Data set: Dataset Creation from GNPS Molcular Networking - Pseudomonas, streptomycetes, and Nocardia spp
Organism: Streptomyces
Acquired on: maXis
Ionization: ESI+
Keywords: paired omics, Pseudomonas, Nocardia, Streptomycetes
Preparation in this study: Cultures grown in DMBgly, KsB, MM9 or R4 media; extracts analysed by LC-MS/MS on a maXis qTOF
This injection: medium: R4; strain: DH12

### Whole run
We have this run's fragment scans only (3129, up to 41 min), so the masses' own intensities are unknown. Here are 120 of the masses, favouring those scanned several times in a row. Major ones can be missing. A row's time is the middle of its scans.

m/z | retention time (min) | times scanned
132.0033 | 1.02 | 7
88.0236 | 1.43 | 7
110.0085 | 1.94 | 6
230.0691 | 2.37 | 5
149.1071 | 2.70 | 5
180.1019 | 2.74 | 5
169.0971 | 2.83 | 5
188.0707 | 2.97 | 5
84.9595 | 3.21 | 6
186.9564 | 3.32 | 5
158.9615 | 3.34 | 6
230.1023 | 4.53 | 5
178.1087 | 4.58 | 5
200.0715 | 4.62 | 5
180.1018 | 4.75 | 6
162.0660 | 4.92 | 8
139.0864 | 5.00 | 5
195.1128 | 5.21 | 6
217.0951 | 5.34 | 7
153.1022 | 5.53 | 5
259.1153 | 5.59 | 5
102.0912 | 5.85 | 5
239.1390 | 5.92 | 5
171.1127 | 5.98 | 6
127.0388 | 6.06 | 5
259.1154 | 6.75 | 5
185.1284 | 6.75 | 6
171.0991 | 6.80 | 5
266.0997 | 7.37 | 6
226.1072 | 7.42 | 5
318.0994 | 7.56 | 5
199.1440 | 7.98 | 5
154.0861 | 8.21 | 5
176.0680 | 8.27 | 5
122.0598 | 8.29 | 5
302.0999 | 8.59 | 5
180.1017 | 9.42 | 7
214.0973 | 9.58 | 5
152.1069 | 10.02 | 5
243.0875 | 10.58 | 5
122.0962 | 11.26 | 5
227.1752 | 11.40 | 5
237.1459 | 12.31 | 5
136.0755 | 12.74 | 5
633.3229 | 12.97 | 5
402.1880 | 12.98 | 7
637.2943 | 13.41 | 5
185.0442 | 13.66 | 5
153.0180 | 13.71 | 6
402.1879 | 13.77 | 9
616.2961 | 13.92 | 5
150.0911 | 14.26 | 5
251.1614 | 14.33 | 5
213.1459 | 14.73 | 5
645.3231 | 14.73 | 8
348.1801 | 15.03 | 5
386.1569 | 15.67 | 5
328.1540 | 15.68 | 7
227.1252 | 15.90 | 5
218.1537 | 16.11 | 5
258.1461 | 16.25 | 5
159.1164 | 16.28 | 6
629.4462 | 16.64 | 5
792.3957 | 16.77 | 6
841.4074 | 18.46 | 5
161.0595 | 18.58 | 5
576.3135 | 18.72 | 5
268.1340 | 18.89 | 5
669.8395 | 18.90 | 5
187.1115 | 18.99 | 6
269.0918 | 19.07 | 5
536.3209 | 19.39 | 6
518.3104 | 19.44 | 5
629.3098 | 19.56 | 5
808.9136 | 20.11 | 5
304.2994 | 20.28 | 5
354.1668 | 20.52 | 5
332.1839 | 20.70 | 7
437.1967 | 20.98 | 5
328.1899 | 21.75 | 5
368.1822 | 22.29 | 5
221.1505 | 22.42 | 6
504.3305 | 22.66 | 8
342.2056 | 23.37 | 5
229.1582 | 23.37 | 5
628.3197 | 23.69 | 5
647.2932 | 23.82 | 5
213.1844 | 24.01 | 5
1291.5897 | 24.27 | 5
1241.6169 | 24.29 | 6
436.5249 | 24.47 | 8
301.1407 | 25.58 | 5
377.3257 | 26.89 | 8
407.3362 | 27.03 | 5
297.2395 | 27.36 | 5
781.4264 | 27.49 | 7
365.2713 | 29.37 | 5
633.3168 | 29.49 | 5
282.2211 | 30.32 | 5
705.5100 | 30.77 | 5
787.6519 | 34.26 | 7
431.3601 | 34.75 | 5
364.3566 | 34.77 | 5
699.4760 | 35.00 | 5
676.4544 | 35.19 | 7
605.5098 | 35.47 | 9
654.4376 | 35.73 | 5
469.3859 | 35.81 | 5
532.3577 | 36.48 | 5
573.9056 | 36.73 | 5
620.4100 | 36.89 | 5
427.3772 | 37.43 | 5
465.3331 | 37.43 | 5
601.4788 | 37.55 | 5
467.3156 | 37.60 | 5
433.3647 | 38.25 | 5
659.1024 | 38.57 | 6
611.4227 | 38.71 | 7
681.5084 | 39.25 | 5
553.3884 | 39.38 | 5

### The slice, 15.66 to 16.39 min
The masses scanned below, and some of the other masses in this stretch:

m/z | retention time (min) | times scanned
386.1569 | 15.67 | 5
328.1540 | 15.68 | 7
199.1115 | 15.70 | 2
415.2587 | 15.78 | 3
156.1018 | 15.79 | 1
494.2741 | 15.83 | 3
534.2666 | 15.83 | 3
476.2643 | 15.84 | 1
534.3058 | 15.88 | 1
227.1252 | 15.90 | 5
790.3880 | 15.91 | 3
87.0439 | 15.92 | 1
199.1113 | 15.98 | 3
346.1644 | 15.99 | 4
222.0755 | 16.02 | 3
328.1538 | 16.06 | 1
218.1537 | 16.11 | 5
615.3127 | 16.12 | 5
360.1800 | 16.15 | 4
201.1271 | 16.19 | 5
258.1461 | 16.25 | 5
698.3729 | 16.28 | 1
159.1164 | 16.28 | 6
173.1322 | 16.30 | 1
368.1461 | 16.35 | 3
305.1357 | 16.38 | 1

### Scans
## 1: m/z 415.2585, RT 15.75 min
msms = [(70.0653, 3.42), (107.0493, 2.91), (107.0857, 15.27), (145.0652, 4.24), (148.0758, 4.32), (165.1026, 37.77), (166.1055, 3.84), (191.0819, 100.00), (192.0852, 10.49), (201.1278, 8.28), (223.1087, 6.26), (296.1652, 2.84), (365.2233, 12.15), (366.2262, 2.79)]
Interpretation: Best ion formula, uncertain: C24H35N2O4+.
Peaks: 107.0857 C8H11+; 145.0652 C10H9O+; 148.0758 C9H10NO+; 165.1026 C9H13N2O+; 191.0819 C10H11N2O2+; 201.1278 C14H17O+; 223.1087 C11H15N2O3+; 365.2233 C23H29N2O2+

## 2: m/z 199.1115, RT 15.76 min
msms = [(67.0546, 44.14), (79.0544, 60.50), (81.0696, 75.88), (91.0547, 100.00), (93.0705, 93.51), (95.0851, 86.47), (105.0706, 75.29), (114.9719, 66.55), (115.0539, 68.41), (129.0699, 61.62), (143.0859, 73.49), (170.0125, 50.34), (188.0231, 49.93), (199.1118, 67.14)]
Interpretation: The ion is C14H15O+.
Peaks: 67.0546 C5H7+; 79.0544 C6H7+; 81.0696 C6H9+; 91.0547 C7H7+; 93.0705 C7H9+; 95.0851 C7H11+; 105.0706 C8H9+ (C6H6O lost); 115.0539 C9H7+ (C5H8O lost); 129.0699 C10H9+ (C4H6O lost); 143.0859 C11H11+ (C3H4O lost); 199.1118 C14H15O+ precursor

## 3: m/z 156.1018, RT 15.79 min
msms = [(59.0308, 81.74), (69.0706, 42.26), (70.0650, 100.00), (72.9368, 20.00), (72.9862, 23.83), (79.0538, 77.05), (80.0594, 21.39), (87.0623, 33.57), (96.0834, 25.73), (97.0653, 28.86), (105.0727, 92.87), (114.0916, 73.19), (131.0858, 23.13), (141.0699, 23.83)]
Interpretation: The ion is C8H14NO2+. Much of the strong signal is not assigned to this ion.

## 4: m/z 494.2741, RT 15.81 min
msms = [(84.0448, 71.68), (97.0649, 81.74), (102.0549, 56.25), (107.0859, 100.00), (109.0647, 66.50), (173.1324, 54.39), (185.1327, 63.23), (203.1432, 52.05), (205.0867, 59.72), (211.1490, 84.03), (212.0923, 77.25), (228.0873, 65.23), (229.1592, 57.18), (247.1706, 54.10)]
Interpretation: The ion is C26H40NO8+.
Peaks: 84.0448 C4H6NO+; 97.0649 C6H9O+; 102.0549 C4H8NO2+; 107.0859 C8H11+; 109.0647 C7H9O+; 173.1324 C13H17+; 185.1327 C14H17+; 203.1432 C14H19O+; 205.0867 C12H13O3+; 211.1490 C16H19+; 212.0923 C10H14NO4+; 228.0873 C10H14NO5+; 229.1592 C16H21O+; 247.1706 C16H23O2+

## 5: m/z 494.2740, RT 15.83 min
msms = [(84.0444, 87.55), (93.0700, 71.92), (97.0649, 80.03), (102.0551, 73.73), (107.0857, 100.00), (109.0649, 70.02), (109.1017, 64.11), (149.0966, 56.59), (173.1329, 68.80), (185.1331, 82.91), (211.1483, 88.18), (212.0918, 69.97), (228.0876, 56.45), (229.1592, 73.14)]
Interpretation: The ion is C26H40NO8+.
Peaks: 84.0444 C4H6NO+; 93.0700 C7H9+; 97.0649 C6H9O+; 102.0551 C4H8NO2+; 107.0857 C8H11+; 109.0649 C7H9O+; 109.1017 C8H13+; 149.0966 C10H13O+; 173.1329 C13H17+; 185.1331 C14H17+; 211.1483 C16H19+; 212.0918 C10H14NO4+; 228.0876 C10H14NO5+; 229.1592 C16H21O+

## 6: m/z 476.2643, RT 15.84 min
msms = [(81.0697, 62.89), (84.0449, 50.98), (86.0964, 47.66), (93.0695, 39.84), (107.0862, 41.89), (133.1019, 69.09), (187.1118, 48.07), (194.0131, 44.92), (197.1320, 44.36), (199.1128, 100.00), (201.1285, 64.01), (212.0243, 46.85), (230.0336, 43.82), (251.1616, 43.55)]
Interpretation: The ion is C26H38NO7+. This ion alone may not settle the call.
Peaks: 81.0697 C6H9+; 84.0449 C4H6NO+; 86.0964 C5H12N+; 93.0695 C7H9+; 107.0862 C8H11+; 133.1019 C10H13+; 187.1118 C13H15O+; 197.1320 C15H17+; 199.1128 C14H15O+; 201.1285 C14H17O+

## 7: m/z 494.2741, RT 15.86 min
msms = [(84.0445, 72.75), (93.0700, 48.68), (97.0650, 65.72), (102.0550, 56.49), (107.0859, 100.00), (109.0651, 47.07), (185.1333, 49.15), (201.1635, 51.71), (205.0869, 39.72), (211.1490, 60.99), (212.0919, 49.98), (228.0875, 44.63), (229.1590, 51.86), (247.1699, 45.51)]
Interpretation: The ion is C26H40NO8+.
Peaks: 84.0445 C4H6NO+; 93.0700 C7H9+; 97.0650 C6H9O+; 102.0550 C4H8NO2+; 107.0859 C8H11+; 109.0651 C7H9O+; 185.1333 C14H17+; 201.1635 C15H21+; 205.0869 C12H13O3+; 211.1490 C16H19+; 212.0919 C10H14NO4+; 228.0875 C10H14NO5+; 229.1590 C16H21O+; 247.1699 C16H23O2+

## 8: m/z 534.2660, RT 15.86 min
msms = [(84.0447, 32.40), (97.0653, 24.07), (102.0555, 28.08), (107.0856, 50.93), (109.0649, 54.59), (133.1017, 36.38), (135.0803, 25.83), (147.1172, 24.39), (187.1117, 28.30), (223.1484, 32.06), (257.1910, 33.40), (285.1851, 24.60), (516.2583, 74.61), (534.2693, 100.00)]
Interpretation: Losses from the precursor: H2O to 516.2583. Tentative formulas, best first: C21H45NO12P+, score 0.66; C32H40NO4S+, score 0.21; C23H40N3O11+, score 0.13. If right, neutral C21H44NO12P, [M+H]+. Under C21H45NO12P+: fragments: 516.2583 C21H43NO11P+, 285.1851 C19H25O2+, 257.1910 C18H25O+, 223.1484 C17H19+, 187.1117 C13H15O+, 147.1172 C11H15+, 135.0803 C9H11O+, 133.1017 C10H13+, 109.0649 C7H9O+, 107.0856 C8H11+, 102.0555 C4H8NO2+, 97.0653 C6H9O+, 84.0447 C4H6NO+. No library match.

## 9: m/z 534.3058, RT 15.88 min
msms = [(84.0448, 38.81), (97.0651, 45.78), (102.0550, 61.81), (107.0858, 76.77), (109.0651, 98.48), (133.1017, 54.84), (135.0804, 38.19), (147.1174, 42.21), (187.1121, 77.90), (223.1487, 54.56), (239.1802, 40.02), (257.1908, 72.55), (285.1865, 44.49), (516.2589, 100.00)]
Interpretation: By mass alone: 147.1174 C11H15+, 133.1017 C10H13+, 109.0651 C7H9O+, 107.0858 C8H11+, 102.0550 C4H8NO2+, 97.0651 C6H9O+, 84.0448 C4H6NO+. Formula: undetermined. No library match.

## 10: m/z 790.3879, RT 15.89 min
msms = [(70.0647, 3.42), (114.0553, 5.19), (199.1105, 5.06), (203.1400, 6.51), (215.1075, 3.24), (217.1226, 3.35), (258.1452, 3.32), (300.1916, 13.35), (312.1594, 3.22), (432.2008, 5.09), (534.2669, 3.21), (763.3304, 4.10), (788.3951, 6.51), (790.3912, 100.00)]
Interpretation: By mass alone: 114.0553 C5H8NO2+, 70.0647 C4H8N+. Formula: undetermined. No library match.

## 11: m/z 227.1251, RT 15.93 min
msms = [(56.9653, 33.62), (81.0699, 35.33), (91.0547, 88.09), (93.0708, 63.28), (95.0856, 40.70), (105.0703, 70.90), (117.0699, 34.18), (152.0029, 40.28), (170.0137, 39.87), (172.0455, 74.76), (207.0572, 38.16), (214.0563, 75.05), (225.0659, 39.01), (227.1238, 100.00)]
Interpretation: Formula: undetermined. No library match.

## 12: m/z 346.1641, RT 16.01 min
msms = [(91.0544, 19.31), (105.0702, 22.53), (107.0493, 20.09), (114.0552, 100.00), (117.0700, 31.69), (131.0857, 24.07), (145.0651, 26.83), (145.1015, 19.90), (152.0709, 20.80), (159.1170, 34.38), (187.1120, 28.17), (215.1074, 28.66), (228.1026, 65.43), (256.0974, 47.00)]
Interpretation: The ion is C19H24NO5+.
Peaks: 91.0544 C7H7+; 105.0702 C8H9+; 107.0493 C7H7O+; 114.0552 C5H8NO2+; 117.0700 C9H9+; 131.0857 C10H11+; 145.0651 C10H9O+; 145.1015 C11H13+; 152.0709 C8H10NO2+; 159.1170 C12H15+; 187.1120 C13H15O+; 215.1074 C14H15O2+; 228.1026 C14H14NO2+; 256.0974 C15H14NO3+ (C4H10O2 lost)

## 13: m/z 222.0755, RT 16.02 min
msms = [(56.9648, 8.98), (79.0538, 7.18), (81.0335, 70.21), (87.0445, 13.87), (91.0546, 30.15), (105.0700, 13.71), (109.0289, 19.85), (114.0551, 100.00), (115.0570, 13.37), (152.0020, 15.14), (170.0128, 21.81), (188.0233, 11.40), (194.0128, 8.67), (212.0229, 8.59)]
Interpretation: Likely formula C11H11NO4 ([M+H]+, ion C11H12NO4+).
Peaks: 79.0538 C6H7+; 81.0335 C5H5O+; 87.0445 C4H7O2+; 91.0546 C7H7+; 105.0700 C8H9+; 109.0289 C6H5O2+; 114.0551 C5H8NO2+

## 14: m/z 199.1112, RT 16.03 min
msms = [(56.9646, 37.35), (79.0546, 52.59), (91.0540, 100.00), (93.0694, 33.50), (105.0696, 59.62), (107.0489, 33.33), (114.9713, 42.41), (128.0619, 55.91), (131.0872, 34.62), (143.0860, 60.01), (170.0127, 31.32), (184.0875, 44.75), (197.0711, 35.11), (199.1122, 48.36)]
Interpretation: The ion is C14H15O+.
Peaks: 79.0546 C6H7+; 91.0540 C7H7+; 93.0694 C7H9+; 105.0696 C8H9+ (C6H6O lost); 107.0489 C7H7O+ (C7H8 lost); 128.0619 C10H8+•; 143.0860 C11H11+ (C3H4O lost); 199.1122 C14H15O+ precursor

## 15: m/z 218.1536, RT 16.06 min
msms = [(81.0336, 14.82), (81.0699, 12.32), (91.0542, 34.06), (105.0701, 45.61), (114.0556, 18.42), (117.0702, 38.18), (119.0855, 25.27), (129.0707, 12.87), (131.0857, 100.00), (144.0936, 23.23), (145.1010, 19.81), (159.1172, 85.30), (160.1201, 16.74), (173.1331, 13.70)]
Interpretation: The ion is C14H20NO+.
Peaks: 81.0336 C5H5O+; 81.0699 C6H9+; 91.0542 C7H7+; 105.0701 C8H9+; 117.0702 C9H9+; 119.0855 C9H11+ (C5H9NO lost); 129.0707 C10H9+ (C4H11NO lost); 131.0857 C10H11+ (C4H9NO lost); 144.0936 C11H12+•; 145.1010 C11H13+ (C3H7NO lost); 159.1172 C12H15+ (C2H5NO lost); 173.1331 C13H17+ (CH3NO lost)

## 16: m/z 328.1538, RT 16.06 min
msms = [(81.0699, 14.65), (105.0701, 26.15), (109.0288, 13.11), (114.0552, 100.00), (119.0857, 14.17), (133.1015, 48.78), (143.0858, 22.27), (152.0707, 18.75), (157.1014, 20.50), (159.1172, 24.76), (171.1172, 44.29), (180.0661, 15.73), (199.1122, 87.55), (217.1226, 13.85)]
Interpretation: The ion is C19H22NO4+.
Peaks: 81.0699 C6H9+; 105.0701 C8H9+; 109.0288 C6H5O2+; 114.0552 C5H8NO2+; 119.0857 C9H11+; 133.1015 C10H13+; 143.0858 C11H11+; 152.0707 C8H10NO2+; 157.1014 C12H13+; 159.1172 C12H15+; 171.1172 C13H15+; 180.0661 C9H10NO3+; 199.1122 C14H15O+; 217.1226 C14H17O2+

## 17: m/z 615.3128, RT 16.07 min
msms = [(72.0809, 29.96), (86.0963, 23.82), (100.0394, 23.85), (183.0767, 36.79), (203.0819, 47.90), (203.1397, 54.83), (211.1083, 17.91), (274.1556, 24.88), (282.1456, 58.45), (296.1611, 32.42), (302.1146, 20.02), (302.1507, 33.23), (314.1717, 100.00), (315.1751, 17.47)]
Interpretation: Likely formula C30H42N6O8 ([M+H]+, ion C30H43N6O8+).
Peaks: 72.0809 C4H10N+; 86.0963 C5H12N+; 100.0394 C4H6NO2+; 183.0767 C8H11N2O3+; 203.0819 C11H11N2O2+; 203.1397 C9H19N2O3+; 211.1083 C10H15N2O3+; 274.1556 C15H20N3O2+; 282.1456 C13H20N3O4+; 296.1611 C14H22N3O4+; 302.1146 C15H16N3O4+; 302.1507 C16H20N3O3+; 314.1717 C14H24N3O5+

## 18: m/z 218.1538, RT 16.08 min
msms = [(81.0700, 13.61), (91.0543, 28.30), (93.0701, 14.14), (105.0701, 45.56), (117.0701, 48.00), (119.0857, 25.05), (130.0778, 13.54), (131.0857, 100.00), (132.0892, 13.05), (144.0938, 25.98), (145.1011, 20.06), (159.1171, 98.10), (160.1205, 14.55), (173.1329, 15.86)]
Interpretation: The ion is C14H20NO+.
Peaks: 81.0700 C6H9+; 91.0543 C7H7+; 93.0701 C7H9+; 105.0701 C8H9+; 117.0701 C9H9+; 119.0857 C9H11+ (C5H9NO lost); 130.0778 C10H10+•; 131.0857 C10H11+ (C4H9NO lost); 144.0938 C11H12+•; 145.1011 C11H13+ (C3H7NO lost); 159.1171 C12H15+ (C2H5NO lost); 173.1329 C13H17+ (CH3NO lost)

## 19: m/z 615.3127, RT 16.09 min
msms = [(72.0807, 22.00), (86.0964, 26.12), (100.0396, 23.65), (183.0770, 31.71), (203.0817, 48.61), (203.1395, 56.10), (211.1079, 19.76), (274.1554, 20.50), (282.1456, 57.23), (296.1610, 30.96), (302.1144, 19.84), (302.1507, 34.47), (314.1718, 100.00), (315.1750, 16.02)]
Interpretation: Likely formula C30H42N6O8 ([M+H]+, ion C30H43N6O8+).
Peaks: 72.0807 C4H10N+; 86.0964 C5H12N+; 100.0396 C4H6NO2+; 183.0770 C8H11N2O3+; 203.0817 C11H11N2O2+; 203.1395 C9H19N2O3+; 211.1079 C10H15N2O3+; 274.1554 C15H20N3O2+; 282.1456 C13H20N3O4+; 296.1610 C14H22N3O4+; 302.1144 C15H16N3O4+; 302.1507 C16H20N3O3+; 314.1718 C14H24N3O5+

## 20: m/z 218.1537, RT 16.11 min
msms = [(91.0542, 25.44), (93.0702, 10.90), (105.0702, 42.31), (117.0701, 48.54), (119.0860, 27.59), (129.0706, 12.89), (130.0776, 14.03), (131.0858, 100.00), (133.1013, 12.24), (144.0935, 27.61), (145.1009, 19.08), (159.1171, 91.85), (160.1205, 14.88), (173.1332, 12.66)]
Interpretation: The ion is C14H20NO+.
Peaks: 91.0542 C7H7+; 93.0702 C7H9+; 105.0702 C8H9+; 117.0701 C9H9+; 119.0860 C9H11+ (C5H9NO lost); 129.0706 C10H9+ (C4H11NO lost); 130.0776 C10H10+•; 131.0858 C10H11+ (C4H9NO lost); 133.1013 C10H13+ (C4H7NO lost); 144.0935 C11H12+•; 145.1009 C11H13+ (C3H7NO lost); 159.1171 C12H15+ (C2H5NO lost); 173.1332 C13H17+ (CH3NO lost)

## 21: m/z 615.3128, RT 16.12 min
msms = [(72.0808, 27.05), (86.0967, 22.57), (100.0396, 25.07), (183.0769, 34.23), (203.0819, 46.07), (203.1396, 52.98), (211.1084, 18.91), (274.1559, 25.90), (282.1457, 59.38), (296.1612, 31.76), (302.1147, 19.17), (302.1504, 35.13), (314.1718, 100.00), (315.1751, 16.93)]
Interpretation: Likely formula C30H42N6O8 ([M+H]+, ion C30H43N6O8+).
Peaks: 72.0808 C4H10N+; 86.0967 C5H12N+; 100.0396 C4H6NO2+; 183.0769 C8H11N2O3+; 203.0819 C11H11N2O2+; 203.1396 C9H19N2O3+; 211.1084 C10H15N2O3+; 274.1559 C15H20N3O2+; 282.1457 C13H20N3O4+; 296.1612 C14H22N3O4+; 302.1147 C15H16N3O4+; 302.1504 C16H20N3O3+; 314.1718 C14H24N3O5+

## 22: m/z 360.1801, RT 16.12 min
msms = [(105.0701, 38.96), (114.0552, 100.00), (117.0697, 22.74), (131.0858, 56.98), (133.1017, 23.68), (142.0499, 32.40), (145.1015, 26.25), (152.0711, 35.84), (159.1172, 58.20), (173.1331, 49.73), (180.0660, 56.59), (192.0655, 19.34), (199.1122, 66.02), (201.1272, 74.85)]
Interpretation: The ion is C20H26NO5+.
Peaks: 105.0701 C8H9+; 114.0552 C5H8NO2+; 117.0697 C9H9+; 131.0858 C10H11+; 133.1017 C10H13+; 142.0499 C6H8NO3+; 145.1015 C11H13+; 152.0711 C8H10NO2+; 159.1172 C12H15+; 173.1331 C13H17+; 180.0660 C9H10NO3+; 192.0655 C10H10NO3+; 199.1122 C14H15O+; 201.1272 C14H17O+

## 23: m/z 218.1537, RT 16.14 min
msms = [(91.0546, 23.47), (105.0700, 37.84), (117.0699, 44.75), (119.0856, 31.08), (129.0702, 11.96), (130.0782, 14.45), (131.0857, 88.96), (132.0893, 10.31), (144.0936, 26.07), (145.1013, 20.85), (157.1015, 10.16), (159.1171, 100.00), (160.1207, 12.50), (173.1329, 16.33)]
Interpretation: The ion is C14H20NO+.
Peaks: 91.0546 C7H7+; 105.0700 C8H9+; 117.0699 C9H9+; 119.0856 C9H11+ (C5H9NO lost); 129.0702 C10H9+ (C4H11NO lost); 130.0782 C10H10+•; 131.0857 C10H11+ (C4H9NO lost); 144.0936 C11H12+•; 145.1013 C11H13+ (C3H7NO lost); 157.1015 C12H13+ (C2H7NO lost); 159.1171 C12H15+ (C2H5NO lost); 173.1329 C13H17+ (CH3NO lost)

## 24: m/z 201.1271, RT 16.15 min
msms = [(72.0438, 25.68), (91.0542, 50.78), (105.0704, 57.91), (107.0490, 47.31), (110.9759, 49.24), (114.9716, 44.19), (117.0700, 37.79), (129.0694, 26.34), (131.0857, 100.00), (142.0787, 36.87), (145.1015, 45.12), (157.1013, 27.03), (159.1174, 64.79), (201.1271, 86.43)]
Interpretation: The ion is C14H17O+.
Peaks: 91.0542 C7H7+; 105.0704 C8H9+ (C6H8O lost); 107.0490 C7H7O+ (C7H10 lost); 117.0700 C9H9+ (C5H8O lost); 129.0694 C10H9+ (C4H8O lost); 131.0857 C10H11+ (C4H6O lost); 142.0787 C11H10+•; 145.1015 C11H13+ (C3H4O lost); 157.1013 C12H13+ (C2H4O lost); 159.1174 C12H15+ (C2H2O lost); 201.1271 C14H17O+ precursor

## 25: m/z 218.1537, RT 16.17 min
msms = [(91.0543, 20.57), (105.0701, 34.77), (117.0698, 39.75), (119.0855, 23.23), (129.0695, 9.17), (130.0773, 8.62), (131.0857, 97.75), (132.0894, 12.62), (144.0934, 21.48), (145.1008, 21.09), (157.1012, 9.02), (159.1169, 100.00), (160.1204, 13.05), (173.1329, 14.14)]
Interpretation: The ion is C14H20NO+.
Peaks: 91.0543 C7H7+; 105.0701 C8H9+; 117.0698 C9H9+; 119.0855 C9H11+ (C5H9NO lost); 129.0695 C10H9+ (C4H11NO lost); 131.0857 C10H11+ (C4H9NO lost); 144.0934 C11H12+•; 145.1008 C11H13+ (C3H7NO lost); 157.1012 C12H13+ (C2H7NO lost); 159.1169 C12H15+ (C2H5NO lost); 173.1329 C13H17+ (CH3NO lost)

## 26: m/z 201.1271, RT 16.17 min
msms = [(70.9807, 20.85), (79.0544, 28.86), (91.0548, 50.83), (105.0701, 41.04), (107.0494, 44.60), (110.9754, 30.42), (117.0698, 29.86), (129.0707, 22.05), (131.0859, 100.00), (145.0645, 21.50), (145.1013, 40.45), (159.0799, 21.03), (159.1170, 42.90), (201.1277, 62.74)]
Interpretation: The ion is C14H17O+.
Peaks: 79.0544 C6H7+; 91.0548 C7H7+; 105.0701 C8H9+ (C6H8O lost); 107.0494 C7H7O+ (C7H10 lost); 117.0698 C9H9+ (C5H8O lost); 129.0707 C10H9+ (C4H8O lost); 131.0859 C10H11+ (C4H6O lost); 145.0645 C10H9O+ (C4H8 lost); 145.1013 C11H13+ (C3H4O lost); 159.0799 C11H11O+ (C3H6 lost); 159.1170 C12H15+ (C2H2O lost); 201.1277 C14H17O+ precursor

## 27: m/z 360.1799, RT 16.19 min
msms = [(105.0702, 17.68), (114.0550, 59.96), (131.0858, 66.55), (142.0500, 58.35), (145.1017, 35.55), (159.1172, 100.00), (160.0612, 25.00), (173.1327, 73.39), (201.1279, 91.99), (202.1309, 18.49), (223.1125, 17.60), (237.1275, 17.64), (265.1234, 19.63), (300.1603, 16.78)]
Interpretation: Likely formula C20H25NO5 ([M+H]+, ion C20H26NO5+).
Peaks: 105.0702 C8H9+; 114.0550 C5H8NO2+; 131.0858 C10H11+; 142.0500 C6H8NO3+; 145.1017 C11H13+; 159.1172 C12H15+; 160.0612 C6H10NO4+; 173.1327 C13H17+; 201.1279 C14H17O+; 223.1125 C16H15O+; 237.1275 C17H17O+; 265.1234 C18H17O2+; 300.1603 C18H22NO3+ (C2H4O2 lost)

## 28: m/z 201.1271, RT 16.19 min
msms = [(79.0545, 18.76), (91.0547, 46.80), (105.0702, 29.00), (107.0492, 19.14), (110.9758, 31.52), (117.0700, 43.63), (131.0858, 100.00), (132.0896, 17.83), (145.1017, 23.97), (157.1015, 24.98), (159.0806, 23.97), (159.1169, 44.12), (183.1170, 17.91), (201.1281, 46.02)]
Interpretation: The ion is C14H17O+.
Peaks: 79.0545 C6H7+; 91.0547 C7H7+; 105.0702 C8H9+ (C6H8O lost); 107.0492 C7H7O+ (C7H10 lost); 117.0700 C9H9+ (C5H8O lost); 131.0858 C10H11+ (C4H6O lost); 145.1017 C11H13+ (C3H4O lost); 157.1015 C12H13+ (C2H4O lost); 159.0806 C11H11O+ (C3H6 lost); 159.1169 C12H15+ (C2H2O lost); 183.1170 C14H15+ (H2O lost); 201.1281 C14H17O+ precursor

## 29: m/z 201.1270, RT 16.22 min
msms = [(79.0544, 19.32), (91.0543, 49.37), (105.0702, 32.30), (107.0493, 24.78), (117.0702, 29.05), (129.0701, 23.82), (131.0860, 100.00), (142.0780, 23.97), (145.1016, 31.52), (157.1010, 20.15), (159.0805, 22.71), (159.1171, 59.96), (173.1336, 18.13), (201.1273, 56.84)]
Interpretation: The ion is C14H17O+.
Peaks: 79.0544 C6H7+; 91.0543 C7H7+; 105.0702 C8H9+ (C6H8O lost); 107.0493 C7H7O+ (C7H10 lost); 117.0702 C9H9+ (C5H8O lost); 129.0701 C10H9+ (C4H8O lost); 131.0860 C10H11+ (C4H6O lost); 142.0780 C11H10+•; 145.1016 C11H13+ (C3H4O lost); 157.1010 C12H13+ (C2H4O lost); 159.0805 C11H11O+ (C3H6 lost); 159.1171 C12H15+ (C2H2O lost); 173.1336 C13H17+ (CO lost); 201.1273 C14H17O+ precursor

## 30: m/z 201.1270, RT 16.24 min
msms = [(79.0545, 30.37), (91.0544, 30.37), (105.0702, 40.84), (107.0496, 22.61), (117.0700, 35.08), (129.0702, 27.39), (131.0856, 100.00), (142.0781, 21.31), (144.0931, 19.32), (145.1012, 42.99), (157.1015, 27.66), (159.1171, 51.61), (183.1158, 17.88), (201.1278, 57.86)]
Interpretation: The ion is C14H17O+.
Peaks: 79.0545 C6H7+; 91.0544 C7H7+; 105.0702 C8H9+ (C6H8O lost); 107.0496 C7H7O+ (C7H10 lost); 117.0700 C9H9+ (C5H8O lost); 129.0702 C10H9+ (C4H8O lost); 131.0856 C10H11+ (C4H6O lost); 142.0781 C11H10+•; 144.0931 C11H12+•; 145.1012 C11H13+ (C3H4O lost); 157.1015 C12H13+ (C2H4O lost); 159.1171 C12H15+ (C2H2O lost); 201.1278 C14H17O+ precursor

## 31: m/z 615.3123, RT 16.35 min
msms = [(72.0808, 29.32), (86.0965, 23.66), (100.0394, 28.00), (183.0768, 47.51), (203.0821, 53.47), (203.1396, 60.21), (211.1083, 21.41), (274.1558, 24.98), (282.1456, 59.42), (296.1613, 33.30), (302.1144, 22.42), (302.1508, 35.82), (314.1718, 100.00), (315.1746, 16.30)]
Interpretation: Likely formula C30H42N6O8 ([M+H]+, ion C30H43N6O8+).
Peaks: 72.0808 C4H10N+; 86.0965 C5H12N+; 100.0394 C4H6NO2+; 183.0768 C8H11N2O3+; 203.0821 C11H11N2O2+; 203.1396 C9H19N2O3+; 211.1083 C10H15N2O3+; 274.1558 C15H20N3O2+; 282.1456 C13H20N3O4+; 296.1613 C14H22N3O4+; 302.1144 C15H16N3O4+; 302.1508 C16H20N3O3+; 314.1718 C14H24N3O5+

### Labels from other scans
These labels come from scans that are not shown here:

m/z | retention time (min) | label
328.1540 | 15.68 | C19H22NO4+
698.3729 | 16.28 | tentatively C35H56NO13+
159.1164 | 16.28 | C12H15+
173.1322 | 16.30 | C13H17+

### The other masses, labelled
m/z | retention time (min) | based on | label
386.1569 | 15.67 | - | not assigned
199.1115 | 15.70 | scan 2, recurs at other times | C14H15O+ (perhaps background, or a peak's tail)
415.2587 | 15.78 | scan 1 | tentatively C24H35N2O4+
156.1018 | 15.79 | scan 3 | probably C8H14NO2+ (the spectrum may be mixed)
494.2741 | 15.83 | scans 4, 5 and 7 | C26H40NO8+
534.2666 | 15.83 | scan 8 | not assigned
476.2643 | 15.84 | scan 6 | probably C26H38NO7+
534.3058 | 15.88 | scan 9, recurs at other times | not assigned (perhaps background, or a peak's tail)
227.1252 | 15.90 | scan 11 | not assigned
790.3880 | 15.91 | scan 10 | not assigned
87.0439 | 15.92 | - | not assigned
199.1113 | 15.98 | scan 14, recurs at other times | C14H15O+ (perhaps background, or a peak's tail)
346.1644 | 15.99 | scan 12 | C19H24NO5+
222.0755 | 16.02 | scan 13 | probably C11H11NO4 [M+H]+
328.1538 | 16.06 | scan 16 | C19H22NO4+
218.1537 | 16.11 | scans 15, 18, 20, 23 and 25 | C14H20NO+
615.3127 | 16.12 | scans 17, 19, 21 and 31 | probably C30H42N6O8 [M+H]+
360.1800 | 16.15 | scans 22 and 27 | probably C20H25NO5 [M+H]+
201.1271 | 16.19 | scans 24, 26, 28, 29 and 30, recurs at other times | C14H17O+ (perhaps background, or a peak's tail)
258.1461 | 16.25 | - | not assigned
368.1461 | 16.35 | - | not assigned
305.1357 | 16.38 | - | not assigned